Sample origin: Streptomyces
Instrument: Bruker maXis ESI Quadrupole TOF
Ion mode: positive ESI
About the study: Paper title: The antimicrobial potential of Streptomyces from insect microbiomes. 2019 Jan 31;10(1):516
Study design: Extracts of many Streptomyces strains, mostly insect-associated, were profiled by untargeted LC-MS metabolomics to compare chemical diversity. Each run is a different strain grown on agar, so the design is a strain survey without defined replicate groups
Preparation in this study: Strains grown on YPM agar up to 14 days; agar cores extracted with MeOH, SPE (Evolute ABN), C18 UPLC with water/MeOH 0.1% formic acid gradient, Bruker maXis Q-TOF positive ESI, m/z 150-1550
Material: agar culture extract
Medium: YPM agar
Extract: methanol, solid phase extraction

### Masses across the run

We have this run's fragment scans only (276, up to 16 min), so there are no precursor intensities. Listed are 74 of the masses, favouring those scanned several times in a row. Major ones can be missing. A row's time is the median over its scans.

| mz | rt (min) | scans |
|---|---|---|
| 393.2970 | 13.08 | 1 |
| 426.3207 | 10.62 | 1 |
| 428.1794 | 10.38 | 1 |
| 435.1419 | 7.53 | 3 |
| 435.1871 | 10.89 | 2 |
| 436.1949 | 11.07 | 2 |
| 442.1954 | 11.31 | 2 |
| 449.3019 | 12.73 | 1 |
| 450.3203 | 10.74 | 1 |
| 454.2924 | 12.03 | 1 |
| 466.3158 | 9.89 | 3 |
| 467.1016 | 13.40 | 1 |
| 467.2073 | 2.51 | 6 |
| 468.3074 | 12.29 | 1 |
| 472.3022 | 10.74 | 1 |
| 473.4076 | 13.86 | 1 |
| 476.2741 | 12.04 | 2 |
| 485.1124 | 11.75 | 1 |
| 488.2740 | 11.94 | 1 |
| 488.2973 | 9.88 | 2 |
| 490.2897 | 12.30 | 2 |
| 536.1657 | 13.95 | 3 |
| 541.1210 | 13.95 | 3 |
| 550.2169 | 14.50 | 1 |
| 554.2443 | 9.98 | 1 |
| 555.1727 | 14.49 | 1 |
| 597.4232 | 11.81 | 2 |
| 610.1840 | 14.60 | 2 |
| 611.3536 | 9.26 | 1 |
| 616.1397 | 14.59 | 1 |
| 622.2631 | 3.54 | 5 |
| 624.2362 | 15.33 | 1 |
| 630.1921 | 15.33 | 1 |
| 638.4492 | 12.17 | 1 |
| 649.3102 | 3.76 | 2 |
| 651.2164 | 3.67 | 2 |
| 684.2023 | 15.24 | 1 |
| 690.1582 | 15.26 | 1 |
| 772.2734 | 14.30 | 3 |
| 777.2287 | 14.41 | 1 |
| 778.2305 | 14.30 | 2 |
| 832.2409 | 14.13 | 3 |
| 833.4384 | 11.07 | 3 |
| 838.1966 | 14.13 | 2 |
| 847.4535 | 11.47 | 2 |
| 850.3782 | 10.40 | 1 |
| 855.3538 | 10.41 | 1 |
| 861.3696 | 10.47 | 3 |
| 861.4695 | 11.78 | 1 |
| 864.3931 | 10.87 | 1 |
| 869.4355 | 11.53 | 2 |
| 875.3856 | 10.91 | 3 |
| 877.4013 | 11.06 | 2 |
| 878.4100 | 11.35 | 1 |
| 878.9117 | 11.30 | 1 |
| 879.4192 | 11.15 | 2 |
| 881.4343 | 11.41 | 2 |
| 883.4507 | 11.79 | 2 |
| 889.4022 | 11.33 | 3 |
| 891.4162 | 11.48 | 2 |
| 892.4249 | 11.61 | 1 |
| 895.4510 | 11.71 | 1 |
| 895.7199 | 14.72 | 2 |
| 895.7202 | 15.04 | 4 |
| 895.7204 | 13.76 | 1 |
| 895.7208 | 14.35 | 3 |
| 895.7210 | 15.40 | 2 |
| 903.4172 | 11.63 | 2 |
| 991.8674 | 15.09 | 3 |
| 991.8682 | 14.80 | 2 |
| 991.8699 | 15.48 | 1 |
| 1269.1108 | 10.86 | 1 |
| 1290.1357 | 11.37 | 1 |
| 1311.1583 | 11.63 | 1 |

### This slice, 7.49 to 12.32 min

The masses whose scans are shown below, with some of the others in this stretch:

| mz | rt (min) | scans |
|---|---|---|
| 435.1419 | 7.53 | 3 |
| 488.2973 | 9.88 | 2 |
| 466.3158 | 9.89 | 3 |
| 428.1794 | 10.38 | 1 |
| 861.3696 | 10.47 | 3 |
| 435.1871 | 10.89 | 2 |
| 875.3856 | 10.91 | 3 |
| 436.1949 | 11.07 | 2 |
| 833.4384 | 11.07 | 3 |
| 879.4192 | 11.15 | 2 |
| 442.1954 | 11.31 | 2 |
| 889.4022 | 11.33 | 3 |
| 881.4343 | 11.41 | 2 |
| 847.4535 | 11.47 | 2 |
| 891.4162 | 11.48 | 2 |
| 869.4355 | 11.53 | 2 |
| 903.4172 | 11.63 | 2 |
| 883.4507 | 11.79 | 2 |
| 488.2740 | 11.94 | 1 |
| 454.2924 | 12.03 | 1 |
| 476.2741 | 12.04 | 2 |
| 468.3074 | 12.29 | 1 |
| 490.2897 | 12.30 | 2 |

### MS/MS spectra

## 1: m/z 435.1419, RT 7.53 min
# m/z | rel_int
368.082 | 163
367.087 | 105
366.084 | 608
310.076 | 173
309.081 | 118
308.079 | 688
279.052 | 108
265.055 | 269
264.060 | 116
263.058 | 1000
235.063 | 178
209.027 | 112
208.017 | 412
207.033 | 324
[M+H]+ of C20H23ClN4O5; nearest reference Cn1cc(C2=NC(C)(C(=O)NC(C(=O)O)C3CCCN3)CO2)c2c(O)cc(Cl)cc21, or a close isomer. Compound class: Organic acids and derivatives / Carboxylic acids and derivatives.
Assigned peaks:
- 308.079: C14H15ClN3O3+ (C6H9NO2 lost)
- 366.084: C16H17ClN3O5+ (C4H7N lost)

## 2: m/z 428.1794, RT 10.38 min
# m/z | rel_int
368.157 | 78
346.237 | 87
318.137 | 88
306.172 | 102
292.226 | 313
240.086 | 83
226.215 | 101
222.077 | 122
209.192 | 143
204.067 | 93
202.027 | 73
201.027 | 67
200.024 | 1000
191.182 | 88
Tentative formulas, best first: C18H32NNaO7P+, score 0.12.

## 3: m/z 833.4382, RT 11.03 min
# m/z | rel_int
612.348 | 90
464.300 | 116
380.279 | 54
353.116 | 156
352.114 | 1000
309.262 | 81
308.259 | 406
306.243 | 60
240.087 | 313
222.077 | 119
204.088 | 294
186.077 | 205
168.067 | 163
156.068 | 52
Ion formula probably C38H65N4O16+.
Assigned peaks:
- 156.068: C7H10NO3+
- 168.067: C8H10NO3+
- 186.077: C8H12NO4+
- 204.088: C8H14NO5+
- 222.077: C11H12NO4+
- 240.087: C11H14NO5+

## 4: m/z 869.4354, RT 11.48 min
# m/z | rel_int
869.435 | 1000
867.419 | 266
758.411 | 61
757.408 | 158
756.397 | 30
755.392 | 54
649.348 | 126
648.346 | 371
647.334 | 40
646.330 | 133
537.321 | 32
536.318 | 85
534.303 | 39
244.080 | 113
Ion formula probably C39H66N4NaO16+. Likely class: Organooxygen compounds.
Chance of each structure for C39H66N4O16 [M+Na]+:
- 0.18 CC(=O)NC1C(OC2OC(CC(O)C3OC(N4CCC(=O)NC4=O)C(O)C3O)C(O)C(O)C2NC(=O)C=CCCCCCCCCCCC(C)C)OC(CO)C(O)C1O
- 0.03 CCCCCCCCCCCCCCCC(=O)NC1C(OC2OC(CO)C(O)C(O)C2NC(C)=O)OC(CC(O)C2OC(n3ccc(O)nc3=O)C(O)C2O)C(O)C1O (in silico)
- 0.79 something else

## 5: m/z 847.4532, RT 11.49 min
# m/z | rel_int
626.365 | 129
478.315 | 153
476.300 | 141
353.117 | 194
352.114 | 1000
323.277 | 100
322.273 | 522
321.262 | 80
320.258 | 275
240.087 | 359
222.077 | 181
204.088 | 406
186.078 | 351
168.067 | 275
Likely formula C39H66N4O16 ([M+H]+, ion C39H67N4O16+).
Assigned peaks:
- 168.067: C8H10NO3+
- 186.078: C8H12NO4+
- 204.088: C8H14NO5+
- 222.077: C11H12NO4+
- 240.087: C11H14NO5+
Chance of each structure for C39H66N4O16 [M+H]+:
- 0.44 CC(=O)NC1C(OC2OC(CC(O)C3OC(n4ccc(=O)[nH]c4=O)C(O)C3O)C(O)C(O)C2NC(=O)CCCCCCCCCCCCC(C)C)OC(CO)C(O)C1O
- 0.56 something else

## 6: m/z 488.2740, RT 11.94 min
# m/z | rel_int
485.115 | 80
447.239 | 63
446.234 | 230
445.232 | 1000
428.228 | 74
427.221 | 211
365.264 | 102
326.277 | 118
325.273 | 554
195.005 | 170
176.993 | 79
Likely formula C22H44NO7P ([M+Na]+, ion C22H44NNaO7P+). Likely class: Glycerophospholipids.
Assigned peaks:
- 176.993: C3H7NaO5P+
- 365.264: C20H38NaO4+ (C2H6NO3P lost)
- 427.221: C20H37NaO6P+ (C2H7NO lost)
- 445.232: C20H39NaO7P+ (C2H5N lost)

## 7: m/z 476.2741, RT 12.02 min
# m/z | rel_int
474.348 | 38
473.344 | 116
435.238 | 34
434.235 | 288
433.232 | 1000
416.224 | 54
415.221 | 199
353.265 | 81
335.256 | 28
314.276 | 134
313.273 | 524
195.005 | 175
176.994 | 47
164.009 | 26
Level 3: C21H44NO7P | [M+Na]+ | LPE 16:0 or isomer. Class: lysophosphatidylethanolamine.
Assigned peaks:
- 313.273: C19H37O3+ (C2H7NNaO4P lost)
- 335.256: C19H36NaO3+ (C2H8NO4P lost)
- 353.265: C19H38NaO4+ (C2H6NO3P lost)
- 415.221: C19H37NaO6P+ (C2H7NO lost)
- 433.232: C19H39NaO7P+ (C2H5N lost)

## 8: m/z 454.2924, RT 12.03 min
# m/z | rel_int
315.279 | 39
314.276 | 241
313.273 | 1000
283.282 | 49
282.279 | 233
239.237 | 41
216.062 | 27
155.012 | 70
Elutes with scan 7, and the two masses fit one molecule, C21H44NO7P, as [M+Na]+ there and [M+H]+ here. lysophosphatidylethanolamine; LPE 16:0; C21H44NO7P; [M+H]+.
Assigned peaks:
- 239.237: C16H31O+
- 282.279: C18H36NO+ (C3H9O6P lost)
- 313.273: C19H37O3+ (C2H8NO4P lost)

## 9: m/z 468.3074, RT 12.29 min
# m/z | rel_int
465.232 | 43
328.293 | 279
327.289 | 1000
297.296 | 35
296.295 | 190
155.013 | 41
lysophosphatidylethanolamine; LPE 17:0; C22H46NO7P; [M+H]+.
Assigned peaks:
- 296.295: C19H38NO+ (C3H9O6P lost)
- 327.289: C20H39O3+ (C2H8NO4P lost)

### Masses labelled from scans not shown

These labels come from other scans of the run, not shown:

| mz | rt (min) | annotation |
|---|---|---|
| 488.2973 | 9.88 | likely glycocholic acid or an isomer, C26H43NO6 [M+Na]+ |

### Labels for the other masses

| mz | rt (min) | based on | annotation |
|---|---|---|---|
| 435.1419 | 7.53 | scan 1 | tentatively Cn1cc(C2=NC(C)(C(=O)NC(C(=O)O)C3CCCN3)CO2)c2c(O)cc(Cl)cc21 or an isomer, C20H23ClN4O5 [M+H]+ |
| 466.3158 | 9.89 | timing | probably [M+H]+ of the molecule that gives 488.2973 (likely glycocholic acid or an isomer) |
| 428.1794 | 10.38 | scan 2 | unassigned |
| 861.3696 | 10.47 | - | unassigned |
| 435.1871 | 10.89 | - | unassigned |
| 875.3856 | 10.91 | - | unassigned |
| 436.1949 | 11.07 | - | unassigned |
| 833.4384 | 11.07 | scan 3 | tentatively C38H65N4O16+ |
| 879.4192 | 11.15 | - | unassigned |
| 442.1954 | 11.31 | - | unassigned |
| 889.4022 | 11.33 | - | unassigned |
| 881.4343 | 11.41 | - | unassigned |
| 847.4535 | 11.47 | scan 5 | probably C39H66N4O16 [M+H]+ |
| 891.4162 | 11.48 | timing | probably [M+2Na-H]+ of the molecule that gives 847.4535 (C39H66N4O16) |
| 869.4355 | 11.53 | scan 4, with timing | probably [M+Na]+ of the molecule that gives 847.4535 (C39H66N4O16) |
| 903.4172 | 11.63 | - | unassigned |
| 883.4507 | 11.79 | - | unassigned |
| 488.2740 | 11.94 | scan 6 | probably C22H44NO7P [M+Na]+ |
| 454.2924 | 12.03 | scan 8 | LPE 16:0, C21H44NO7P [M+H]+ |
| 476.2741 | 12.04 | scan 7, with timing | probably [M+Na]+ of the molecule that gives 454.2924 (LPE 16:0) |
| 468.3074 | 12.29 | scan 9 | LPE 17:0, C22H46NO7P [M+H]+ |
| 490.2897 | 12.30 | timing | probably [M+Na]+ of the molecule that gives 468.3074 (LPE 17:0) |

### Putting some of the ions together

- At 9.88 min, 2 masses probably come from one molecule, likely glycocholic acid or an isomer (C26H43NO6): 488.2973 [M+Na]+ and 466.3158 [M+H]+.
- At 11.47 min, 3 masses probably come from one molecule, C39H66N4O16: 847.4535 [M+H]+, 869.4355 [M+Na]+ and 891.4162 [M+2Na-H]+.
- At 12.03 min, 2 masses probably come from one molecule, LPE 16:0 (C21H44NO7P): 454.2924 [M+H]+ and 476.2741 [M+Na]+.
- At 12.29 min, 2 masses probably come from one molecule, LPE 17:0 (C22H46NO7P): 468.3074 [M+H]+ and 490.2897 [M+Na]+.